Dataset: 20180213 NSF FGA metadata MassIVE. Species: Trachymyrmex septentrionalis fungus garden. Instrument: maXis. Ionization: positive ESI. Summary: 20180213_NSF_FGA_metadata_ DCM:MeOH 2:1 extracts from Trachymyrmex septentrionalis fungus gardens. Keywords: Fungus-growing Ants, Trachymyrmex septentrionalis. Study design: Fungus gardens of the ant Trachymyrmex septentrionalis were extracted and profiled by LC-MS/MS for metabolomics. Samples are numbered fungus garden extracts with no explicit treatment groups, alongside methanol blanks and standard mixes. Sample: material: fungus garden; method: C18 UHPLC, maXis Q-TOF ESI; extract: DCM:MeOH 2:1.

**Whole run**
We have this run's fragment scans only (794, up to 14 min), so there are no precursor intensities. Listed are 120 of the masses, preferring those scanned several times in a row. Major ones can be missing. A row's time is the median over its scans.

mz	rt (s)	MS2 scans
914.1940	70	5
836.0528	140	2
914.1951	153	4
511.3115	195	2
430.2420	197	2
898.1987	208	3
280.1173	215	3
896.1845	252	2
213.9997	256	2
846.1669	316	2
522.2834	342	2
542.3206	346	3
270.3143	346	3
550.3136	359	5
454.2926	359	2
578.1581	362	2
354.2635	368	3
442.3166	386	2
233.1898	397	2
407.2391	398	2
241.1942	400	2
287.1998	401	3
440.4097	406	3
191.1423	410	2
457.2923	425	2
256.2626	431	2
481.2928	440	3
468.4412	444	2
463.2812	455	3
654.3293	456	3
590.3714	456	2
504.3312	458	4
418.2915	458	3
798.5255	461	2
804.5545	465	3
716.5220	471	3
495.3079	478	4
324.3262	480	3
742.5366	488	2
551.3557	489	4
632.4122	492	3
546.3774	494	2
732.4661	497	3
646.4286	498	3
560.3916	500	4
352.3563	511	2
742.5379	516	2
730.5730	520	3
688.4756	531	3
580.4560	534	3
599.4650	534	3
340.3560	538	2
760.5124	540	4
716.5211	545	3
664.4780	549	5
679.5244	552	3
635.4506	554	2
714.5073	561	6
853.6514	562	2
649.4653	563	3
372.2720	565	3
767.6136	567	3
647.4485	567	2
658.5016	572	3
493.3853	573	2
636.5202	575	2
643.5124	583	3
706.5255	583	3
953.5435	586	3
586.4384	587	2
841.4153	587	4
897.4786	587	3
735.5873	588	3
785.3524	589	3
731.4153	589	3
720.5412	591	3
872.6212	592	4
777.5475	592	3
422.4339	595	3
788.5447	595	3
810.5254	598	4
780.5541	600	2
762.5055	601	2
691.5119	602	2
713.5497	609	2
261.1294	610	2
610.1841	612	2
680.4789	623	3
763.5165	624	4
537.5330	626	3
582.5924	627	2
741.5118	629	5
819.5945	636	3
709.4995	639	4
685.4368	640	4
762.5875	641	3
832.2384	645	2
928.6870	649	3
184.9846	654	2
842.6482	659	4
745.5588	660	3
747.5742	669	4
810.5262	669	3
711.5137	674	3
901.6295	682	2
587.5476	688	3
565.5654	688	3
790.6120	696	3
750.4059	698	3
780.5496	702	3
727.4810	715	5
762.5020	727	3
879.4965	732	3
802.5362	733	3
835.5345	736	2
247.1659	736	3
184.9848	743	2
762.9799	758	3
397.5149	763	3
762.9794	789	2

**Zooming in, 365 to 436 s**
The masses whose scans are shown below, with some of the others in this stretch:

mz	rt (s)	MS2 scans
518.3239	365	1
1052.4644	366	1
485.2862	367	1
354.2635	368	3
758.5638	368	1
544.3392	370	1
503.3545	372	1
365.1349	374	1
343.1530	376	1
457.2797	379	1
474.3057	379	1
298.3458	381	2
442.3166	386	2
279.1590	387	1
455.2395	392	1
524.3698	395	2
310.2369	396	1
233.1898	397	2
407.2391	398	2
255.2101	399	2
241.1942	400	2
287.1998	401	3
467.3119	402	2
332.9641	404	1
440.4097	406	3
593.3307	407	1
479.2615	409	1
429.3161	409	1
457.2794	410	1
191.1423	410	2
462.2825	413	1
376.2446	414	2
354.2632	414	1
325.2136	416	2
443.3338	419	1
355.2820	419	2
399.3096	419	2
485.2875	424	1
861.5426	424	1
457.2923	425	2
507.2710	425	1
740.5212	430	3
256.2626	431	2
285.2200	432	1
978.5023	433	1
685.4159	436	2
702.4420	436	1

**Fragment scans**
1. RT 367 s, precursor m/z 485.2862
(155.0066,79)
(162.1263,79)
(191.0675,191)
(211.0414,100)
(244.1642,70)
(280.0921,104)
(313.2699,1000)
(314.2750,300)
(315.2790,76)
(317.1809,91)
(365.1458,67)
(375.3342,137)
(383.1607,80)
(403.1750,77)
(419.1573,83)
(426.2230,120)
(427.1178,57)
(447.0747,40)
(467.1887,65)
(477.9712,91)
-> Composition C22H46O9P+; not identified further.

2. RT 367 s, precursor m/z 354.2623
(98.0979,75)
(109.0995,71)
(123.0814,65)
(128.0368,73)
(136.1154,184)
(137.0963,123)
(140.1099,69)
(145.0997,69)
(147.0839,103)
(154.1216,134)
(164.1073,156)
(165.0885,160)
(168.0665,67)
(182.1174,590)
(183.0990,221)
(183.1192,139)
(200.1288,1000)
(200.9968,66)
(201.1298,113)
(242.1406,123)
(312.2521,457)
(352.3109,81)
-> Composition C20H36NO4+; not identified further.
Fragment ions:
123.0814 C8H11O+
137.0963 C9H13O+
145.0997 C11H13+
154.1216 C9H16NO+
164.1073 C10H14NO+
168.0665 C8H10NO3+
182.1174 C10H16NO2+
200.1288 C10H18NO3+
312.2521 C18H34NO3+ (loss of C2H2O)

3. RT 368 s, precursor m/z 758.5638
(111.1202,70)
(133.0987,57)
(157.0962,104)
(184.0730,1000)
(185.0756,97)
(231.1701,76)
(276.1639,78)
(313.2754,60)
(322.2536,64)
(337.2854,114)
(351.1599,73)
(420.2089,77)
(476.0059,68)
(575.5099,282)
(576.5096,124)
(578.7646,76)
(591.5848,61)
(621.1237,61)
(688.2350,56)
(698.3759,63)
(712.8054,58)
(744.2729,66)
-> [M+H]+ of PC 34:2, C42H80NO8P (rule-based lipid annotation).
Fragment ions:
184.0730 C5H15NO4P+
322.2536 C23H32N+

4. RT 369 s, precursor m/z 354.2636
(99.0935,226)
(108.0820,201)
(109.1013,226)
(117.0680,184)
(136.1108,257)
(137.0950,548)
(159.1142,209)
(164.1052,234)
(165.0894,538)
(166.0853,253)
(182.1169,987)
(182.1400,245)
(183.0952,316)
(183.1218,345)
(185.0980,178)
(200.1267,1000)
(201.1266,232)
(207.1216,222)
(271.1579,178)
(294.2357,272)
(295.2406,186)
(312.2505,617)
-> Composition C20H36NO4+; not identified further.
Fragment ions:
109.1013 C8H13+
136.1108 C9H14N+
137.0950 C9H13O+
165.0894 C10H13O2+
166.0853 C9H12NO2+
182.1169 C10H16NO2+
200.1267 C10H18NO3+
312.2505 C18H34NO3+ (loss of C2H2O)

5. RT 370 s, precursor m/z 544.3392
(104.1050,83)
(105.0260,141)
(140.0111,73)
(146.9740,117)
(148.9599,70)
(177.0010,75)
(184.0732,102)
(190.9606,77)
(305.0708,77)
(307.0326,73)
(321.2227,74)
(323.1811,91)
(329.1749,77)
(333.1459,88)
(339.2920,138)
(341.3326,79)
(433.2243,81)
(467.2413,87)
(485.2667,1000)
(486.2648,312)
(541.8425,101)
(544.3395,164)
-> Ion formula probably C26H52NNaO7P+. This scan alone may not settle the call.
Fragment ions:
148.9599 CH3NaO5P+
485.2667 C23H43NaO7P+ (loss of C3H9N)
544.3395 C26H52NNaO7P+ precursor

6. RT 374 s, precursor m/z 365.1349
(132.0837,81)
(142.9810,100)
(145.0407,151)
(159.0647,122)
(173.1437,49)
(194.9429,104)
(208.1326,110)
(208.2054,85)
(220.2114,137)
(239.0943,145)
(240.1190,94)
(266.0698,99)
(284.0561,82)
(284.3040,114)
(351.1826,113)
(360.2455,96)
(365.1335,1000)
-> Composition C20H22NaO5+; not identified further. Another ion of the same compound would help confirm this.

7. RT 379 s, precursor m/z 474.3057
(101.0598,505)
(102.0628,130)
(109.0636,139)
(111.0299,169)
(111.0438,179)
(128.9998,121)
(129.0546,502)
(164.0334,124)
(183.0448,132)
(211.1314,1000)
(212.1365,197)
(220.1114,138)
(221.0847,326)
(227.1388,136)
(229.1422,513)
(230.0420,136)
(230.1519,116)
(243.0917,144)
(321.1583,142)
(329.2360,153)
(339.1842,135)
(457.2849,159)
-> Composition C24H44NO8+; not identified further. This scan alone may not settle the call.
Fragment ions:
101.0598 C5H9O2+
109.0636 C7H9O+
111.0299 C2H7O5+
111.0438 C6H7O2+
129.0546 C6H9O3+
164.0334 C8H6NO3+
183.0448 C12H7O2+
211.1314 C12H19O3+
220.1114 C16H14N+
229.1422 C12H21O4+
230.1519 C15H20NO+

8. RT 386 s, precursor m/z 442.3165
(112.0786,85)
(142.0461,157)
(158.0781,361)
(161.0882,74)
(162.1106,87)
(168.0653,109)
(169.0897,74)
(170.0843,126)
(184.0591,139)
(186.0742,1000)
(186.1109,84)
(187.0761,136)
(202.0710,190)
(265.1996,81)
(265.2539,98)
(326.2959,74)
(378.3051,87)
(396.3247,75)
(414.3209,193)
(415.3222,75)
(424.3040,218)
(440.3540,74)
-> Ion formula probably C24H44NO6+.
Fragment ions:
168.0653 C8H10NO3+
184.0591 C8H10NO4+
186.0742 C8H12NO4+
186.1109 C9H16NO3+
202.0710 C8H12NO5+
265.1996 C13H29O5+
265.2539 C18H33O+
414.3209 C23H44NO5+ (loss of CO)
424.3040 C24H42NO5+ (loss of H2O)

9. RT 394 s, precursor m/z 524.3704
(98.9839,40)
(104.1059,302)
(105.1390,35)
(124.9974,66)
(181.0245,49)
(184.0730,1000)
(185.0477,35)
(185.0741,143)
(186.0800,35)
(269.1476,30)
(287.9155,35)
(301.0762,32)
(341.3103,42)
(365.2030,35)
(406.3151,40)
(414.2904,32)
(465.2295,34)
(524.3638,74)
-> [M+H]+ of LPC 18:0, C26H54NO7P (rule-based lipid annotation). Branching and the place of the chain on the backbone are not determined.
Fragment ions:
104.1059 C5H14NO+
181.0245 C5H10O5P+
184.0730 C5H15NO4P+
524.3638 C26H55NO7P+ precursor

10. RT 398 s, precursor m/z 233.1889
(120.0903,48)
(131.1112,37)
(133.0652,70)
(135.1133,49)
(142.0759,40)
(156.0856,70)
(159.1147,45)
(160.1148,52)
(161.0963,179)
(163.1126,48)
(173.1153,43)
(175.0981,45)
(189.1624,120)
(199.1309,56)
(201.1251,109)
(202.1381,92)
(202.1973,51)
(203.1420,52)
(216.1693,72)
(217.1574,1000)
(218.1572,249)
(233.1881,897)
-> Ion C16H25O+, likely [M+H]+ of C16H24O; structure open. This scan alone may not settle the call.
Fragment ions:
133.0652 C9H9O+
161.0963 C11H13O+ (loss of C5H12)
163.1126 C11H15O+ (loss of C5H10)
189.1624 C14H21+ (loss of C2H4O)
203.1420 C14H19O+ (loss of C2H6)
217.1574 C15H21O+ (loss of CH4)
233.1881 C16H25O+ precursor

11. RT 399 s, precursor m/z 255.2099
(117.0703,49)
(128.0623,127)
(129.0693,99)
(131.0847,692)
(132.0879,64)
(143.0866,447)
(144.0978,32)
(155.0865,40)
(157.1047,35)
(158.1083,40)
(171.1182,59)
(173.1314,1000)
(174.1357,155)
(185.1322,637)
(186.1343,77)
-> Composition C19H27+; not identified further.
Ranked candidates:
18-Norabieta-8,11,13-trien-4-ol, CC(C)c1ccc2c(c1)CCC1C(C)(O)CCCC21C as [M+H-H2O]+ 0.31
CC1=CCCC2(C)c3ccc(C(C)C)cc3CCC12 as [M+H]+ (in silico) 0.06
CC1=CCC2(C)c3ccc(C(C)C)cc3CCC2C1 as [M+H]+ 0.04
something else 0.59
Fragment ions:
117.0703 C9H9+
129.0693 C10H9+
131.0847 C10H11+
155.0865 C12H11+
173.1314 C13H17+ (loss of C6H10)
185.1322 C14H17+ (loss of C5H10)

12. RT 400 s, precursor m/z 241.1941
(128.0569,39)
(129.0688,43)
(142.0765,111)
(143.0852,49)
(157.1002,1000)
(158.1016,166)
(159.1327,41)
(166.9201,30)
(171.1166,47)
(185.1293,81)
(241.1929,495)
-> Composition C18H25+; not identified further.
Fragment ions:
129.0688 C10H9+
143.0852 C11H11+ (loss of C7H14)
157.1002 C12H13+ (loss of C6H12)
171.1166 C13H15+ (loss of C5H10)
241.1929 C18H25+ precursor

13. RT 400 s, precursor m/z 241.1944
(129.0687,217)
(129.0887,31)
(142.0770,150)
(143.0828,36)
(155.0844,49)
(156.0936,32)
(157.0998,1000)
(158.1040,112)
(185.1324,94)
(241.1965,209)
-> Composition C18H25+; not identified further.
Fragment ions:
129.0687 C10H9+
155.0844 C12H11+ (loss of C6H14)
157.0998 C12H13+ (loss of C6H12)
185.1324 C14H17+ (loss of C4H8)
241.1965 C18H25+ precursor

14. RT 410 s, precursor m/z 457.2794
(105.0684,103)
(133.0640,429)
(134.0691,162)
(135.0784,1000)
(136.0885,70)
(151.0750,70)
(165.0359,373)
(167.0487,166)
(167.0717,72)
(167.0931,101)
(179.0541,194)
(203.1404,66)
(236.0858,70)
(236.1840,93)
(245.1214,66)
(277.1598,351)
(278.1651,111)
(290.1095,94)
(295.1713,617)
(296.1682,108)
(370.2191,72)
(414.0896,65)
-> Ion C25H45O3S2+, likely [M+H]+ of C25H44O3S2; structure open.
Fragment ions:
105.0684 C8H9+
133.0640 C9H9O+
151.0750 C9H11O2+
165.0359 C9H9OS+
179.0541 C7H15OS2+
245.1214 C12H21O3S+
277.1598 C17H25OS+
295.1713 C17H27O2S+

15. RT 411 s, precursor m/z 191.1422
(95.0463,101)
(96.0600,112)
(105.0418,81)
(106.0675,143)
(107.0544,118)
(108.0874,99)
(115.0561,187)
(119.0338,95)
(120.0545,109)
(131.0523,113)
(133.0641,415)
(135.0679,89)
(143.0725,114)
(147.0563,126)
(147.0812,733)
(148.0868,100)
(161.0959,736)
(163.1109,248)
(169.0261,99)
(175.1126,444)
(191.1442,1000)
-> Composition C13H19O+; not identified further.
Fragment ions:
133.0641 C9H9O+ (loss of C4H10)
147.0812 C10H11O+ (loss of C3H8)
161.0959 C11H13O+ (loss of C2H6)
163.1109 C11H15O+ (loss of C2H4)
175.1126 C12H15O+ (loss of CH4)
191.1442 C13H19O+ precursor

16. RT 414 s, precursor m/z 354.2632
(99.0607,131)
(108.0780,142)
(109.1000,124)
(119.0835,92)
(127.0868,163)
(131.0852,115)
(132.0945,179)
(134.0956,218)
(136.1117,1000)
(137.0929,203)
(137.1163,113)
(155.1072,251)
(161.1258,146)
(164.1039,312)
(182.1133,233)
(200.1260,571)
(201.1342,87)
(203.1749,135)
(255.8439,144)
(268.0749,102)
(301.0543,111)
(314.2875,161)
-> Ion formula probably C20H36NO4+.
Fragment ions:
109.1000 C8H13+
131.0852 C10H11+
134.0956 C9H12N+
136.1117 C9H14N+
155.1072 C9H15O2+
200.1260 C10H18NO3+

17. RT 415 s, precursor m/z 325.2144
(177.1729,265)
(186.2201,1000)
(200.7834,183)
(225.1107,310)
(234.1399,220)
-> Composition C20H30NaO2+; not identified further. Another ion of the same compound would help confirm this. Some main peaks are unassigned, so the spectrum may be mixed.

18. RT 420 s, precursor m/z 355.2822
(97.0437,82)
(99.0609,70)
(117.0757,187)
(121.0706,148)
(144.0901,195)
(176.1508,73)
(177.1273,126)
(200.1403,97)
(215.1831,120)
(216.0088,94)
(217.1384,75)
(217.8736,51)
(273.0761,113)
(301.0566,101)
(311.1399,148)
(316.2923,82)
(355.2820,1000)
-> Ion formula probably C21H39O4+. This scan alone may not settle the call.

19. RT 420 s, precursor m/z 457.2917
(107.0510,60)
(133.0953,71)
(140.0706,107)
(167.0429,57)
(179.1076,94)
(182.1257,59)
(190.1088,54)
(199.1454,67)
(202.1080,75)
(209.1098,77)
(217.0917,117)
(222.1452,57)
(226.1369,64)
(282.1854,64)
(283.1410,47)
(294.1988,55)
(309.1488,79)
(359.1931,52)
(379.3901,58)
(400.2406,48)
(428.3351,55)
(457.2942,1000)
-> Ion formula probably C28H41O5+. This scan alone may not settle the call.

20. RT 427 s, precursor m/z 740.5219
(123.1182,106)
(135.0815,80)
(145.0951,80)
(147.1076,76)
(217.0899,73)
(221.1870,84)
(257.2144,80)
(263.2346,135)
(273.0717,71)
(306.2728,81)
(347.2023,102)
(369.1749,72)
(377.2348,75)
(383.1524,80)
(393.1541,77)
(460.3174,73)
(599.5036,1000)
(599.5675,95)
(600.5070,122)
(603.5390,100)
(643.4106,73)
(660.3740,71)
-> Lipid: PE 36:4 (C41H74NO8P, [M+H]+). Only the total of carbons and double bonds is known.
Fragment ions:
135.0815 C9H11O+
263.2346 C18H31O+
273.0717 C8H18O8P+
347.2023 C24H27O2+
460.3174 C24H47NO5P+
599.5036 C39H67O4+

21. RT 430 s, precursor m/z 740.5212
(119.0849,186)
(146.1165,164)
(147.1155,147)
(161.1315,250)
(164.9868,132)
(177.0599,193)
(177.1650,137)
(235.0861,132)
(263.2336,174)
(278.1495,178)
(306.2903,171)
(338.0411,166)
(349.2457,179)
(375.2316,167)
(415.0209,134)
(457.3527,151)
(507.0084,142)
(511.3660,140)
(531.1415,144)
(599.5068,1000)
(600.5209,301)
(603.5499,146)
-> Fragments are those of a phosphatidylethanolamine. Mass fits PE 36:4, C41H74NO8P, as [M+H]+. Only the total of carbons and double bonds is known.
Fragment ions:
119.0849 C9H11+
146.1165 C7H16NO2+
147.1155 C11H15+
161.1315 C12H17+
278.1495 C12H25NO4P+
599.5068 C39H67O4+

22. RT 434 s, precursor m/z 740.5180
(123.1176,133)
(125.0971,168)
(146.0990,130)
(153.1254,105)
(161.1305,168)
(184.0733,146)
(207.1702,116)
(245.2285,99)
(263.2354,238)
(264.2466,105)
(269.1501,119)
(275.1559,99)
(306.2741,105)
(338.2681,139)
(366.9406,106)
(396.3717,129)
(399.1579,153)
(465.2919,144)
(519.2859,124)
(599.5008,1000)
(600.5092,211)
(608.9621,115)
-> Composition C41H75NO8P+; not identified further.
Fragment ions:
123.1176 C9H15+
125.0971 C8H13O+
184.0733 C5H15NO4P+
263.2354 C18H31O+
269.1501 C11H26O5P+
338.2681 C20H36NO3+
599.5008 C39H67O4+
600.5092 C35H71NO4P+

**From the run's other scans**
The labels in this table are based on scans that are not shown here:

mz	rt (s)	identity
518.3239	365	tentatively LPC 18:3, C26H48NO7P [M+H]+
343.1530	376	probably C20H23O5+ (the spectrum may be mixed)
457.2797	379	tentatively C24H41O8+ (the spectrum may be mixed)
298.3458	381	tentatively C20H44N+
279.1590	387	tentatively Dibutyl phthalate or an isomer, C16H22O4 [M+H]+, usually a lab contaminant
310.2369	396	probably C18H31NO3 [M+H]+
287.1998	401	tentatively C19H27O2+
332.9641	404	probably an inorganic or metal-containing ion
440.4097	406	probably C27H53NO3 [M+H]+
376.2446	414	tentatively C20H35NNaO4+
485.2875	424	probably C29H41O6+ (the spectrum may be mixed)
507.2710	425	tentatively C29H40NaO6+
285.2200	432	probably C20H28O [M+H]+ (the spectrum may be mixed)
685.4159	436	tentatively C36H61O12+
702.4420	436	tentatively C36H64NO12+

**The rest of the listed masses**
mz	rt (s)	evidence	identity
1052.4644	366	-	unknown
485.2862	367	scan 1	probably C22H46O9P+
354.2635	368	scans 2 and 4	C20H36NO4+
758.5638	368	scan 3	PC 34:2, C42H80NO8P [M+H]+
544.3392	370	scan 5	tentatively C26H52NNaO7P+
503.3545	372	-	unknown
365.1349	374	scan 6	probably C20H22NaO5+
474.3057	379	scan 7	probably C24H44NO8+
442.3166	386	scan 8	tentatively C24H44NO6+
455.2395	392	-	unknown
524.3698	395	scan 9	LPC 18:0, C26H54NO7P [M+H]+
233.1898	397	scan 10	probably C16H24O [M+H]+
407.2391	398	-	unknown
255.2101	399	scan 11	C19H27+
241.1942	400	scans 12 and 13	C18H25+
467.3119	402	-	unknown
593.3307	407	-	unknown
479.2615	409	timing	probably [M+Na]+ of the molecule that gives 457.2794 (C25H44O3S2)
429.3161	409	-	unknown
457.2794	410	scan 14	probably C25H44O3S2 [M+H]+
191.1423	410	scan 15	C13H19O+
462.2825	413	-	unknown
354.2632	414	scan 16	tentatively C20H36NO4+
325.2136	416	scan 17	probably C20H30NaO2+ (the spectrum may be mixed)
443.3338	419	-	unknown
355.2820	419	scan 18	tentatively C21H39O4+
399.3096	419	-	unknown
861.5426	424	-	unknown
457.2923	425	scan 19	tentatively C28H41O5+
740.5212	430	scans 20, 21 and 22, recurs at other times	PE 36:4, C41H74NO8P [M+H]+ (perhaps background, or a peak's tail)
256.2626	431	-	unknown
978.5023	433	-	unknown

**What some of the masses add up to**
- At 410 s, 2 masses probably come from one molecule, C25H44O3S2: 457.2794 [M+H]+ and 479.2615 [M+Na]+.